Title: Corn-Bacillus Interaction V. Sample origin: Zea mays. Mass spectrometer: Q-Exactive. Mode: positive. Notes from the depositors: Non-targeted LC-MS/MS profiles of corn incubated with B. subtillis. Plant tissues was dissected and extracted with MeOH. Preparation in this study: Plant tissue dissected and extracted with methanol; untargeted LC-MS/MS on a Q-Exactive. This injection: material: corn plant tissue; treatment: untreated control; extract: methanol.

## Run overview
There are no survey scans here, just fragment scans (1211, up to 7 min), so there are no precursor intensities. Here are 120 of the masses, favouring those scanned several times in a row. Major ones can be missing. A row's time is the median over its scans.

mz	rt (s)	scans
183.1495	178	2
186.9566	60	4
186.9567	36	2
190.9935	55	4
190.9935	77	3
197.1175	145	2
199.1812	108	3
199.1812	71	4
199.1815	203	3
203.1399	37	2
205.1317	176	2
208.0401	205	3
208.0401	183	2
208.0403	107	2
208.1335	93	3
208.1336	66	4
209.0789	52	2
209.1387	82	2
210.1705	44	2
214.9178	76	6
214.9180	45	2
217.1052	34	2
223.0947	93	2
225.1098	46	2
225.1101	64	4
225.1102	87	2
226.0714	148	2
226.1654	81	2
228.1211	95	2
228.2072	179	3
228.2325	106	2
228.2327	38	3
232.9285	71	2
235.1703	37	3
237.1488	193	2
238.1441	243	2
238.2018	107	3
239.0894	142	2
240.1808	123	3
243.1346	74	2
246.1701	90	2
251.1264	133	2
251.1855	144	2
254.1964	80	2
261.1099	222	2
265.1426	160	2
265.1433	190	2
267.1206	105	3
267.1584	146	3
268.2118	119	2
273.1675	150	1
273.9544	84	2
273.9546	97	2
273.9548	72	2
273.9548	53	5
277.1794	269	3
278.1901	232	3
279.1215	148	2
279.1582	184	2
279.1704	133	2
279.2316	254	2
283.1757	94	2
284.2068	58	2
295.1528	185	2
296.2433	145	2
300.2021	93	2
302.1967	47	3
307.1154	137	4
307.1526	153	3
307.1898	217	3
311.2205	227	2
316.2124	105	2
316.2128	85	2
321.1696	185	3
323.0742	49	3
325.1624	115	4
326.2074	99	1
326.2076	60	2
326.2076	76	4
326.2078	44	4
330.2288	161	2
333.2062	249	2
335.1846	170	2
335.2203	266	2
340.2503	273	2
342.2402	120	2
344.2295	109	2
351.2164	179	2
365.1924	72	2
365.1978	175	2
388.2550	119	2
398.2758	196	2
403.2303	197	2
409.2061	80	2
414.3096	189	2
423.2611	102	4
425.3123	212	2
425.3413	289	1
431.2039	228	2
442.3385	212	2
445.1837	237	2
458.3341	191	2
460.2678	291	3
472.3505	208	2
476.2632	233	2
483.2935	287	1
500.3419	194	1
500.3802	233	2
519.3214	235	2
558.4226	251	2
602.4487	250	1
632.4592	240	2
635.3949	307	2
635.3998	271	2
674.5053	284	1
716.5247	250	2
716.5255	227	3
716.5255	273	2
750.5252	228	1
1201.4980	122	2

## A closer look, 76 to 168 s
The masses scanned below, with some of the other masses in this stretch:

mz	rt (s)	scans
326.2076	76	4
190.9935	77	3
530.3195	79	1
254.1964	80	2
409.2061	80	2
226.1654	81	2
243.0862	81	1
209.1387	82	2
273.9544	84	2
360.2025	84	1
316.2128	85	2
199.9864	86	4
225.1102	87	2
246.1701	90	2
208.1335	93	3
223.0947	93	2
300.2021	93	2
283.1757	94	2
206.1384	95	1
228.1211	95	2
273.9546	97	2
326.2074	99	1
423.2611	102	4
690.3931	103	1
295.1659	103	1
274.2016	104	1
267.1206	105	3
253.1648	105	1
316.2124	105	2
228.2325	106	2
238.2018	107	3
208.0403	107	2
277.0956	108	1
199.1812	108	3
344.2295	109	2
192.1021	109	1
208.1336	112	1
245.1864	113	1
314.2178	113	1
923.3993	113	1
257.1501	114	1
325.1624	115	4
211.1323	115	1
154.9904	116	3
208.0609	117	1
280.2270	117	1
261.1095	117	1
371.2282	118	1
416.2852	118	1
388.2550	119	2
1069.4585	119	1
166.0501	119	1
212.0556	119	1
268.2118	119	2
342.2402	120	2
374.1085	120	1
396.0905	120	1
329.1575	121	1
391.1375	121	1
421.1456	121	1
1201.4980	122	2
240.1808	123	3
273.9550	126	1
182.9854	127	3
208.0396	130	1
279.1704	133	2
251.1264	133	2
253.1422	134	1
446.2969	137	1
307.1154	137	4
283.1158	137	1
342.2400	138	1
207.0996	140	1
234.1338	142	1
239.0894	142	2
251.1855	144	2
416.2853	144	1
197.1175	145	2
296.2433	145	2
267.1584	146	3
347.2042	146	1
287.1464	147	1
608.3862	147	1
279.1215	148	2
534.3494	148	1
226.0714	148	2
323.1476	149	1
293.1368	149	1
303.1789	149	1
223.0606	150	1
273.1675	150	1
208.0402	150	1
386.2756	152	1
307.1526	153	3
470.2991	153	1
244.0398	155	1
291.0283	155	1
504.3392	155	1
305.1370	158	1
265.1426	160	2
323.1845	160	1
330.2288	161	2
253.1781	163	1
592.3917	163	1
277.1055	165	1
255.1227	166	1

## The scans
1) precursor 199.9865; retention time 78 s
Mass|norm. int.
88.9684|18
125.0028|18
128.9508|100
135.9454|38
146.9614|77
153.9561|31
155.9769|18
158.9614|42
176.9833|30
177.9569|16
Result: Reads as inorganic or metal-containing ion.

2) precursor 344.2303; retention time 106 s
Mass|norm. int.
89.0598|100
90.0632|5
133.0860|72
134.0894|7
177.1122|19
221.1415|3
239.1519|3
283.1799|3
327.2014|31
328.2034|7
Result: heptaethylene glycol, OCCOCCOCCOCCOCCOCCOCCO; C14H30O8, [M+NH4]+. No standard was run.
Chance of each structure for C14H30O8 [M+NH4]+: heptaethylene glycol, OCCOCCOCCOCCOCCOCCOCCO, p=0.96; none of these, p=0.04
Annotated peaks: 89.0598 = C4H9O2+ (piece *CCOCCO); 133.0860 = C6H13O3+ (piece *CCOCCOCCO); 177.1122 = C8H17O4+ (piece *CCOCCOCCOCCO); 327.2014 = C14H31O8+ (loss of NH3)

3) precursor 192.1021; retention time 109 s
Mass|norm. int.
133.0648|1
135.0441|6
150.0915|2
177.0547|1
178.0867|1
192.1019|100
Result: The ion is C11H14NO2+.
Annotated peaks: 133.0648 = C9H9O+ (loss of C2H5NO); 135.0441 = C8H7O2+ (loss of C3H7N); 150.0915 = C9H12NO+ (loss of C2H2O); 178.0867 = C10H12NO2+ (loss of CH2); 192.1019 = C11H14NO2+ precursor

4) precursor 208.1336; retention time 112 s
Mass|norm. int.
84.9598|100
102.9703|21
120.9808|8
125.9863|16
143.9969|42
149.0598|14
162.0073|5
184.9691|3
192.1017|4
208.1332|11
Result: Best ion formula, uncertain: C12H18NO2+. Some main peaks are unassigned, so the spectrum may be mixed.

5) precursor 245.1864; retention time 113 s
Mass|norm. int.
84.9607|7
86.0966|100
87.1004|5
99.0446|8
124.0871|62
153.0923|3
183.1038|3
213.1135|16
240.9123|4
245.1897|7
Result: Likely formula C12H24N2O3 ([M+H]+, ion C12H25N2O3+). Class: Carboxylic acids and derivatives. This scan alone may not settle the call.
Chance of each structure for C12H24N2O3 [M+H]+: Leucylleucine, CC(C)CC(N)C(=O)NC(CC(C)C)C(=O)O, p=0.05; 2-(5-aminohexanoylamino)-4-methylpentanoic acid, CC(C)CC(NC(=O)CCCC(C)N)C(=O)O, p=0.03; H-Leu-Ile-OH, CCC(C)C(NC(=O)C(N)CC(C)C)C(=O)O, p=0.03; none of these, p=0.89
Annotated peaks: 86.0966 = C5H12N+; 99.0446 = C5H7O2+

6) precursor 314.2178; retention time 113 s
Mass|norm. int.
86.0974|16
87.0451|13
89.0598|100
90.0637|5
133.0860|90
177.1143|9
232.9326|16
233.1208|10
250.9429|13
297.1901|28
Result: Tentatively hexaethylene glycol monomethyl ether, COCCOCCOCCOCCOCCOCCO (C13H28O7, [M+NH4]+).
Chance of each structure for C13H28O7 [M+NH4]+: hexaethylene glycol monomethyl ether, COCCOCCOCCOCCOCCOCCO, p=0.52; OCCCOCCOCCOCCOCCOCCO, p=0.10; none of these, p=0.38
Annotated peaks: 87.0451 = C4H7O2+; 89.0598 = C4H9O2+; 133.0860 = C6H13O3+; 297.1901 = C13H29O7+ (loss of NH3)

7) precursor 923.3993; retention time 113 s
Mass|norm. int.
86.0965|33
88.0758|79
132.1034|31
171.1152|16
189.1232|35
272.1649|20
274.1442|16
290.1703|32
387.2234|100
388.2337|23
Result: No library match. No confident formula. Fragments with one fitting formula: 88.0758 C4H10NO+, 86.0965 C5H12N+.

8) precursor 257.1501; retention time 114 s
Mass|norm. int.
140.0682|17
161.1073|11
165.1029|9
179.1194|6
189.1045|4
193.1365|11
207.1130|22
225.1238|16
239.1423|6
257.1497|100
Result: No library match. No confident formula. Losses from the precursor: CH4O to 225.1238. Fragments with one fitting formula: 165.1029 C9H13N2O+.

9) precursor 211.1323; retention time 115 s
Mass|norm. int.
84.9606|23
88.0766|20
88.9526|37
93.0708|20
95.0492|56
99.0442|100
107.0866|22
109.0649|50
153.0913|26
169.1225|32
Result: The ion is C12H19O3+. This scan alone may not settle the call.
Annotated peaks: 93.0708 = C7H9+; 95.0492 = C6H7O+; 99.0442 = C5H7O2+; 109.0649 = C7H9O+; 153.0913 = C9H13O2+ (loss of C3H6O); 169.1225 = C10H17O2+ (loss of C2H2O)

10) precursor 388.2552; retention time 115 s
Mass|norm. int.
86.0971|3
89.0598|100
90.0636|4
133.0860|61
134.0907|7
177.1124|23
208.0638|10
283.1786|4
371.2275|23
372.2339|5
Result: Likely Octaethylene glycol, OCCOCCOCCOCCOCCOCCOCCOCCO (C16H34O9, [M+NH4]+). Class: Organooxygen compounds.
Chance of each structure for C16H34O9 [M+NH4]+: Octaethylene glycol, OCCOCCOCCOCCOCCOCCOCCOCCO, p=0.89; none of these, p=0.11
Annotated peaks: 89.0598 = C4H9O2+ (piece *CCOCCO); 133.0860 = C6H13O3+ (piece *CCOCCOCCO); 177.1124 = C8H17O4+ (piece *CCOCCOCCOCCO); 371.2275 = C16H35O9+ (loss of NH3)

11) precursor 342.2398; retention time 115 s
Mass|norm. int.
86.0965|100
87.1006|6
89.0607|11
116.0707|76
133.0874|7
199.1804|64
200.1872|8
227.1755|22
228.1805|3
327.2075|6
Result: [M+H]+ of C17H31N3O4; a weak lead is Ile-Ile-Pro, CCC(C)C(N)C(=O)NC(C(=O)N1CCCC1C(=O)O)C(C)CC or something close to it. Class: Carboxylic acids and derivatives.
Chance of each structure for C17H31N3O4 [M+H]+: Ile-Ile-Pro, CCC(C)C(N)C(=O)NC(C(=O)N1CCCC1C(=O)O)C(C)CC, p=0.25; Ile-Leu-Pro, CCC(C)C(N)C(=O)NC(CC(C)C)C(=O)N1CCCC1C(=O)O, p=0.08; Leu-Ile-Pro, CCC(C)C(NC(=O)C(N)CC(C)C)C(=O)N1CCCC1C(=O)O, p=0.05; Leu-Leu-Pro, CC(C)CC(N)C(=O)NC(CC(C)C)C(=O)N1CCCC1C(=O)O, p=0.05; none of these, p=0.57
Annotated peaks: 86.0965 = C5H12N+; 116.0707 = C5H10NO2+; 199.1804 = C11H23N2O+; 227.1755 = C12H23N2O2+

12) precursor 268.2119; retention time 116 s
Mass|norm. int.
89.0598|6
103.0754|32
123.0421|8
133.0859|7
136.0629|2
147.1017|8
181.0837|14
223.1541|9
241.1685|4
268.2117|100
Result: Best ion formula, uncertain: C12H30NO5+.
Chance of each structure for C12H26O5 [M+NH4]+: 1-[2-[2-[2-(2-methoxyethoxy)ethoxy]ethoxy]ethoxy]propane, CCCOCCOCCOCCOCCOC, p=0.14; 2-[2-[2-[2-(2-methoxyethoxy)ethoxy]ethoxy]ethoxy]propane, COCCOCCOCCOCCOC(C)C, p=0.03; none of these, p=0.83
Annotated peaks: 89.0598 = C4H9O2+; 103.0754 = C5H11O2+; 133.0859 = C6H13O3+; 147.1017 = C7H15O3+; 223.1541 = C10H23O5+ (loss of C2H7N); 268.2117 = C12H30NO5+ precursor

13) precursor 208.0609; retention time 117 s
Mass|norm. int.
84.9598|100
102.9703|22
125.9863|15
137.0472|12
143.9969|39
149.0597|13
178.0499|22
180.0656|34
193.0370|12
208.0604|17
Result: Reads as calcium adduct ion (CaC4H14N3O4+).

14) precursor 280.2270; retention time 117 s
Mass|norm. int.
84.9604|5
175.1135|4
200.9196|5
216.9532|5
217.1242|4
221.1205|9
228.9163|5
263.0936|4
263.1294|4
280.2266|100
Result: Best ion formula, uncertain: C17H30NO2+. This scan alone may not settle the call.

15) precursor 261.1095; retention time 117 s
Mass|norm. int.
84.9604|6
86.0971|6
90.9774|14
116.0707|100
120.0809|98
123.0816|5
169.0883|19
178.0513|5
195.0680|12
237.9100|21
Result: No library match. Ranked ion formulas (unconfirmed): C10H17N2O6+, score 0.09. Fragments with one fitting formula: 120.0809 C8H10N+, 116.0707 C5H10NO2+, 86.0971 C5H12N+.

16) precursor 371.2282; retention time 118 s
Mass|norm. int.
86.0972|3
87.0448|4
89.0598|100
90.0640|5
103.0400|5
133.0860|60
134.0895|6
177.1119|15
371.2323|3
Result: Elutes with scan 10, and together they fit one molecule, C16H34O9, as [M+NH4]+ there and [M+H]+ here. Octaethylene glycol, OCCOCCOCCOCCOCCOCCOCCOCCO; C16H34O9, [M+H]+. No standard was run. Class: Organooxygen compounds.
Chance of each structure for C16H34O9 [M+H]+: Octaethylene glycol, OCCOCCOCCOCCOCCOCCOCCOCCO, p=0.92; none of these, p=0.08
Annotated peaks: 87.0448 = C4H7O2+; 89.0598 = C4H9O2+ (piece *CCOCCO); 133.0860 = C6H13O3+ (piece *CCOCCOCCO); 177.1119 = C8H17O4+ (piece *CCOCCOCCOCCO)

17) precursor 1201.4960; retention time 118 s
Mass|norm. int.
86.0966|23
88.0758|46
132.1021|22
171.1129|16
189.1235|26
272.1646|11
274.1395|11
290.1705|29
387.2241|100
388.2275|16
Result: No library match. No confident formula. Fragments with one fitting formula: 171.1129 C8H15N2O2+, 132.1021 C6H14NO2+, 88.0758 C4H10NO+, 86.0966 C5H12N+.

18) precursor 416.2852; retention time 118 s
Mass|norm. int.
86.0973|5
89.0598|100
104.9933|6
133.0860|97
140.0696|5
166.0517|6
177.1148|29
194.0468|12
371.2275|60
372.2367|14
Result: Best ion formula, uncertain: C18H42NO9+. Class: Organooxygen compounds.
Annotated peaks: 89.0598 = C4H9O2+; 133.0860 = C6H13O3+; 177.1148 = C11H15NO+•; 371.2275 = C16H35O9+ (loss of C2H7N)

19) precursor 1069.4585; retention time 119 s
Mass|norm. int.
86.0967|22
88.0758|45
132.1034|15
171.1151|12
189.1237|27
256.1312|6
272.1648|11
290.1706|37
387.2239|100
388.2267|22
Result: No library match. No confident formula. Fragments with one fitting formula: 88.0758 C4H10NO+, 86.0967 C5H12N+.

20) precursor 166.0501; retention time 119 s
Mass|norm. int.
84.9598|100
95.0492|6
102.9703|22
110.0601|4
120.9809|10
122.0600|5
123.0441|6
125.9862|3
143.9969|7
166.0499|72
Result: The ion is C8H8NO3+. Possibly formed in the source. Some main peaks are unassigned, so the spectrum may be mixed.

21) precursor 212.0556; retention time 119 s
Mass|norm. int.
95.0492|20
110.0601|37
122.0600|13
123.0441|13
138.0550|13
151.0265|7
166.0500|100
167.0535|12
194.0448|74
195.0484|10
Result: The ion is C9H10NO5+. Class: Benzoxazines.
Annotated peaks: 95.0492 = C6H7O+; 110.0601 = C6H8NO+; 122.0600 = C7H8NO+ (loss of C2H2O4); 123.0441 = C7H7O2+ (loss of C2H3NO3); 138.0550 = C7H8NO2+ (loss of C2H2O3); 166.0500 = C8H8NO3+ (loss of CH2O2); 194.0448 = C9H8NO4+ (loss of H2O)

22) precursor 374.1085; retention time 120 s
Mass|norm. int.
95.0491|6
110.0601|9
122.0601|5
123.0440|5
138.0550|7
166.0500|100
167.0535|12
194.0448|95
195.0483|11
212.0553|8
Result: Tentative: DIMBOA + O-Hex (C15H19NO10, [M+H]+), O1C(CO)C(O)C(O)C(O)C1OC1Oc2cc(OC)ccc2N(O)C1=O, or a close isomer.
Annotated peaks: 95.0491 = C6H7O+; 110.0601 = C6H8NO+; 122.0601 = C7H8NO+; 138.0550 = C7H8NO2+; 166.0500 = C8H8NO3+; 194.0448 = C9H8NO4+; 212.0553 = C9H10NO5+

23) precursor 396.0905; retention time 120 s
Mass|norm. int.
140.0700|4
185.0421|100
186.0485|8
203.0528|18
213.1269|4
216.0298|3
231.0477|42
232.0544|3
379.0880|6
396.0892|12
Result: Comes out with scan 22, and the two masses fit one molecule, C15H19NO10, as [M+H]+ there and [M+Na]+ here. Likely DIMBOA + O-Hex, COc1ccc2c(c1)OC(OC1OC(CO)C(O)C(O)C1O)C(=O)N2O or a close isomer (C15H19NO10, [M+Na]+).
Annotated peaks: 140.0700 = C7H10NO2+; 185.0421 = C6H10NaO5+; 203.0528 = C6H12NaO6+; 231.0477 = C7H12NaO7+; 396.0892 = C15H19NNaO10+ precursor

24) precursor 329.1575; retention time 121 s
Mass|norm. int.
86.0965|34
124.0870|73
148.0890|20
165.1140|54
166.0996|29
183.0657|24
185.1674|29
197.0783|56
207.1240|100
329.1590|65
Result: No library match. No confident formula. Fragments with one fitting formula: 124.0870 C6H10N3+, 86.0965 C5H12N+.

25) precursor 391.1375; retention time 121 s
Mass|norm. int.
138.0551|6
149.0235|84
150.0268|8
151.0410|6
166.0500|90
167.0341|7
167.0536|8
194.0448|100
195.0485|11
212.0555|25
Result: Likely DIMBOA + O-Hex, COc1ccc2c(c1)OC(OC1OC(CO)C(O)C(O)C1O)C(=O)N2O or a close isomer (C15H19NO10, [M+NH4]+). Class: Organooxygen compounds.
Annotated peaks: 138.0551 = C7H8NO2+; 149.0235 = C8H5O3+; 166.0500 = C8H8NO3+; 167.0341 = C8H7O4+; 194.0448 = C9H8NO4+; 212.0555 = C9H10NO5+

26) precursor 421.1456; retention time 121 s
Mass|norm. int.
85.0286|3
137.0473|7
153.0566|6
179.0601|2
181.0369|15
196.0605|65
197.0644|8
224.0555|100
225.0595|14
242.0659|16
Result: Likely COc1ccc2c(c1OC)OC(OC1OC(CO)C(O)C(O)C1O)C(=O)N2O or a close isomer (C16H21NO11, [M+NH4]+). Class: Organooxygen compounds.
Annotated peaks: 181.0369 = C8H7NO4+•; 196.0605 = C9H10NO4+; 224.0555 = C10H10NO5+; 242.0659 = C10H12NO6+

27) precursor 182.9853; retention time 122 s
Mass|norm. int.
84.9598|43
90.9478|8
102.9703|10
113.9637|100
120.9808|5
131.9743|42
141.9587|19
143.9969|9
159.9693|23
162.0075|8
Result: Reads as inorganic or metal-containing ion.

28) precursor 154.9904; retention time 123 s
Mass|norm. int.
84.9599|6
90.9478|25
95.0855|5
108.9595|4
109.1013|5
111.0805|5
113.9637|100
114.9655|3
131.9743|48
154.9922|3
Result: Reads as iron adduct ion (FeC4H7N2O+).

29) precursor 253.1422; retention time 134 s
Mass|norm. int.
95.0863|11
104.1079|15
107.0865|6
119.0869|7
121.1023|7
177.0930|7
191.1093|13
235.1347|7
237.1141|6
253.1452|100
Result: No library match. No confident formula. Fragments with one fitting formula: 95.0863 C7H11+.

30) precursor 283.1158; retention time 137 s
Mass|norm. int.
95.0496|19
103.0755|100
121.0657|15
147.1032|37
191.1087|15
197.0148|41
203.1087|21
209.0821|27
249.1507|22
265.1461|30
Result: Best ion formula, uncertain: C12H20NaO6+. This ion alone may not settle the call.

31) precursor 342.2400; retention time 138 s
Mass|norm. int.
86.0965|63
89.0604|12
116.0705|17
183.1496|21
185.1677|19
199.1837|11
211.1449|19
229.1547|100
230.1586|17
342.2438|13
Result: [M+H]+ of C17H31N3O4; a weak lead is diprotin A, CCC(C)C(N)C(=O)N1CCCC1C(=O)NC(C(=O)O)C(C)CC or something close to it. Class: Carboxylic acids and derivatives.
Chance of each structure for C17H31N3O4 [M+H]+: diprotin A, CCC(C)C(N)C(=O)N1CCCC1C(=O)NC(C(=O)O)C(C)CC, p=0.15; none of these, p=0.85
Annotated peaks: 86.0965 = C5H12N+; 116.0705 = C5H10NO2+; 183.1496 = C10H19N2O+; 211.1449 = C11H19N2O2+; 229.1547 = C11H21N2O3+

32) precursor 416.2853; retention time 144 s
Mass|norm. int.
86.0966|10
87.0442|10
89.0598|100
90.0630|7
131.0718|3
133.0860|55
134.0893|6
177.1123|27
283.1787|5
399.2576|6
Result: Likely formula C18H38O9 ([M+NH4]+, ion C18H42NO9+).
Chance of each structure for C18H38O9 [M+NH4]+: 3,6,9,12,15,18,21,24-octaoxahexacosan-1-ol, CCOCCOCCOCCOCCOCCOCCOCCOCCO, p=0.41; none of these, p=0.59
Annotated peaks: 87.0442 = C4H7O2+; 89.0598 = C4H9O2+; 133.0860 = C6H13O3+; 177.1123 = C8H17O4+; 399.2576 = C18H39O9+ (loss of NH3)

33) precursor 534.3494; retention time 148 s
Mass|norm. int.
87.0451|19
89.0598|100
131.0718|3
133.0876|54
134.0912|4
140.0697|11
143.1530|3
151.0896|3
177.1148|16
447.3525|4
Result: Likely formula C23H48O12 ([M+NH4]+, ion C23H52NO12+). This scan alone may not settle the call.
Chance of each structure for C23H48O12 [M+NH4]+: COCCOCCOCCOCCOCCOCCOCCOCCOCCOCCOCCO, p=0.14; CC(O)COCCOCCOCCOCCOCCOCCOCCOCCOCCOCCO, p=0.07; none of these, p=0.79
Annotated peaks: 89.0598 = C4H9O2+; 177.1148 = C11H15NO+•

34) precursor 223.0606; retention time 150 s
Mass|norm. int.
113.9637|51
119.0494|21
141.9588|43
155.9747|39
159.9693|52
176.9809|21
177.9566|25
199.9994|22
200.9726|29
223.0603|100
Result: Best ion formula, uncertain: C11H11O5+. This spectrum alone may not be enough to confirm it. Some main peaks are unassigned, so the spectrum may be mixed.

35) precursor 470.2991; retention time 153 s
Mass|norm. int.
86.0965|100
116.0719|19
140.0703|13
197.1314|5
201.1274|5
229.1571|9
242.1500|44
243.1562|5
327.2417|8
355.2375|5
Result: Likely formula C22H39N5O6 ([M+H]+, ion C22H40N5O6+).
Annotated peaks: 86.0965 = C5H12N+; 140.0703 = C7H10NO2+; 201.1274 = C14H17O+; 242.1500 = C11H20N3O3+

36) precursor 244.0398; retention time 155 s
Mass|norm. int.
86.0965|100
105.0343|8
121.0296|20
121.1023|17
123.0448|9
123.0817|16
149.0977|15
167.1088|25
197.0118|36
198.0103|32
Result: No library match. No confident formula.

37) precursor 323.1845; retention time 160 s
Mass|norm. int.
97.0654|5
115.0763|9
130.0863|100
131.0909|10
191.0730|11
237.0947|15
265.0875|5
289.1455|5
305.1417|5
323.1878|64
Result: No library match. No confident formula. Fragments with one fitting formula: 130.0863 C6H12NO2+, 97.0654 C6H9O+.

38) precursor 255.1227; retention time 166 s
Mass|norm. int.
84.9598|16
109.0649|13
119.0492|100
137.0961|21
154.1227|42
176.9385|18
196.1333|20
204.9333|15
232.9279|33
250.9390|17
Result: Likely formula C13H18O5 ([M+H]+, ion C13H19O5+). Some main peaks are unassigned, so the spectrum may be mixed.

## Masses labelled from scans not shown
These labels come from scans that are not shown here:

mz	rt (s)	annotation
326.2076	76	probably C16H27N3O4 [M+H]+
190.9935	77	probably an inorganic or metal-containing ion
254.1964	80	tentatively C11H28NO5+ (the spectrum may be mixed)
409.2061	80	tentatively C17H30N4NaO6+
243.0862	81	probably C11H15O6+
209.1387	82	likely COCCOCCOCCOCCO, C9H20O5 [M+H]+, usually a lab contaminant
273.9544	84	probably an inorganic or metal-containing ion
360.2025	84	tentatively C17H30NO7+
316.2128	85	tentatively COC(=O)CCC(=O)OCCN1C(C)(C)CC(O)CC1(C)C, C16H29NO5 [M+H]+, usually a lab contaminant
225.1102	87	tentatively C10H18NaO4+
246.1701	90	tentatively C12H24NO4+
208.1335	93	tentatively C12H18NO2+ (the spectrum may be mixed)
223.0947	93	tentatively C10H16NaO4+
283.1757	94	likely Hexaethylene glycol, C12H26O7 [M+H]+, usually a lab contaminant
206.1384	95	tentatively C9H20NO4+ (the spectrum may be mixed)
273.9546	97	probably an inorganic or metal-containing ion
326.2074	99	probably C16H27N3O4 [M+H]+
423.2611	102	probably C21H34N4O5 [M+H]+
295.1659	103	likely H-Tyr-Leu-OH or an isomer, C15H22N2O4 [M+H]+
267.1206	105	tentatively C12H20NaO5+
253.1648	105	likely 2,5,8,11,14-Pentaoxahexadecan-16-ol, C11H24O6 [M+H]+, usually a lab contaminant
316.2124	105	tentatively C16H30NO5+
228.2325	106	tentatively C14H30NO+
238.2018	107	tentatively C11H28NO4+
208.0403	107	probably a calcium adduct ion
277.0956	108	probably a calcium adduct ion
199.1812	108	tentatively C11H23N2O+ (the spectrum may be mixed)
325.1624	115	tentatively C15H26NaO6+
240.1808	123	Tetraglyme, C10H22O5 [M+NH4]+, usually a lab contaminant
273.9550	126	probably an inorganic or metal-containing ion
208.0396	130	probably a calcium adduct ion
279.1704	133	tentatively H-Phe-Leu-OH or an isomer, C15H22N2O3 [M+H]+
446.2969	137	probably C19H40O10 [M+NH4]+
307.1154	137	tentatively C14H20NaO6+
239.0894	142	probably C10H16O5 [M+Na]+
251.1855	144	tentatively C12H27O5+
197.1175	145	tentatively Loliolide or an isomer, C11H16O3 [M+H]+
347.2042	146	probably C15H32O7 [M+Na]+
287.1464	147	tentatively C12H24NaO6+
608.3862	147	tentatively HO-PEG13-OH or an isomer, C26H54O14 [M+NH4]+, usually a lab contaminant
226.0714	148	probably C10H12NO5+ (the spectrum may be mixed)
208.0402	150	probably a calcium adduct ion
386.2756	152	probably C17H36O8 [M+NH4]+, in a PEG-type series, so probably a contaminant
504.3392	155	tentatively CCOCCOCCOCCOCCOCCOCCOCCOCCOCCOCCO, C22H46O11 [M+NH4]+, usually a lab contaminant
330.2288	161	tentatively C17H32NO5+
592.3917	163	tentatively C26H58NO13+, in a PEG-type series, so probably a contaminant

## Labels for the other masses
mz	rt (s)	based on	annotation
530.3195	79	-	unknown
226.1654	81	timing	probably [M+NH4]+ of the molecule that gives 209.1387 (likely COCCOCCOCCOCCO), usually a lab contaminant
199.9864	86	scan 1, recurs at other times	probably an inorganic or metal-containing ion (perhaps background, or a peak's tail)
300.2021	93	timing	probably [M+NH4]+ of the molecule that gives 283.1757 (likely Hexaethylene glycol), usually a lab contaminant
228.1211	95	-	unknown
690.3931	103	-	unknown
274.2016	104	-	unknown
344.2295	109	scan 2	heptaethylene glycol, C14H30O8 [M+NH4]+, usually a lab contaminant
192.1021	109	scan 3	C11H14NO2+
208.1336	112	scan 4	tentatively C12H18NO2+ (the spectrum may be mixed)
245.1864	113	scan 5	probably C12H24N2O3 [M+H]+
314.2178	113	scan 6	tentatively hexaethylene glycol monomethyl ether, C13H28O7 [M+NH4]+, usually a lab contaminant
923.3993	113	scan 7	unknown
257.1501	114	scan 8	unknown
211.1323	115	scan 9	probably C12H19O3+
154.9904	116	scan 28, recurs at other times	probably an iron adduct ion (perhaps background, or a peak's tail)
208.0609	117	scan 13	probably a calcium adduct ion
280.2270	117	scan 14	tentatively C17H30NO2+
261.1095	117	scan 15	unknown
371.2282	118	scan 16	Octaethylene glycol, C16H34O9 [M+H]+, usually a lab contaminant
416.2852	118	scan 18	tentatively C18H42NO9+
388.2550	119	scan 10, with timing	probably [M+NH4]+ of the molecule that gives 371.2282 (Octaethylene glycol), usually a lab contaminant
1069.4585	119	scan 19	unknown
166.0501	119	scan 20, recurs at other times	probably C8H8NO3+ (the spectrum may be mixed) (perhaps background, or a peak's tail)
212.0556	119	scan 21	C9H10NO5+
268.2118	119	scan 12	tentatively C12H30NO5+
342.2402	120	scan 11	tentatively Ile-Ile-Pro or an isomer, C17H31N3O4 [M+H]+
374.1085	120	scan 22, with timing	probably [M+H]+ of the molecule that gives 396.0905 (likely DIMBOA + O-Hex or an isomer)
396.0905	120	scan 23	likely DIMBOA + O-Hex or an isomer, C15H19NO10 [M+Na]+
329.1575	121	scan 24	unknown
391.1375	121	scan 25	likely DIMBOA + O-Hex or an isomer, C15H19NO10 [M+NH4]+
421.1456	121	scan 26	likely COc1ccc2c(c1OC)OC(OC1OC(CO)C(O)C(O)C1O)C(=O)N2O or an isomer, C16H21NO11 [M+NH4]+
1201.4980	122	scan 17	unknown
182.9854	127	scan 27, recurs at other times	probably an inorganic or metal-containing ion (perhaps background, or a peak's tail)
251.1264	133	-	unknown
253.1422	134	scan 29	unknown
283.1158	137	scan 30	tentatively C12H20NaO6+
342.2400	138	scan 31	tentatively diprotin A or an isomer, C17H31N3O4 [M+H]+
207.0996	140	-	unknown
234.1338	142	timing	probably [M+NH4]+ of the molecule that gives 239.0894 (C10H16O5)
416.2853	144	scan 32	probably C18H38O9 [M+NH4]+, in a PEG-type series, so probably a contaminant
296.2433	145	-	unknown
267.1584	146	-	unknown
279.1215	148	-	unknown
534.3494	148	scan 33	probably C23H48O12 [M+NH4]+
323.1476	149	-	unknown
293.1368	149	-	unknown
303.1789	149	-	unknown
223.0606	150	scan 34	tentatively C11H11O5+ (the spectrum may be mixed)
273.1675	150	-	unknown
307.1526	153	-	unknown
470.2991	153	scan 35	probably C22H39N5O6 [M+H]+
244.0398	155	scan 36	unknown
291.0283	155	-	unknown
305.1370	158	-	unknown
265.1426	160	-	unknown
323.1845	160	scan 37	unknown
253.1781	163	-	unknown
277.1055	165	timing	probably [M+Na]+ of the molecule that gives 255.1227 (C13H18O5)
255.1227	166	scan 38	probably C13H18O5 [M+H]+ (the spectrum may be mixed)

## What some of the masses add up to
- At 82 s, 2 masses probably come from one molecule, likely COCCOCCOCCOCCO (C9H20O5), usually a lab contaminant: 209.1387 [M+H]+ and 226.1654 [M+NH4]+.
- At 94 s, 2 masses probably come from one molecule, likely Hexaethylene glycol (C12H26O7), usually a lab contaminant: 283.1757 [M+H]+ and 300.2021 [M+NH4]+.
- At 118 s, 2 masses probably come from one molecule, Octaethylene glycol (C16H34O9), usually a lab contaminant: 371.2282 [M+H]+ and 388.2550 [M+NH4]+.
- At 120 s, 2 masses probably come from one molecule, likely DIMBOA + O-Hex or an isomer (C15H19NO10): 396.0905 [M+Na]+ and 374.1085 [M+H]+.
- At 142 s, 2 masses probably come from one molecule, C10H16O5: 239.0894 [M+Na]+ and 234.1338 [M+NH4]+.
- At 166 s, 2 masses probably come from one molecule, C13H18O5: 255.1227 [M+H]+ and 277.1055 [M+Na]+.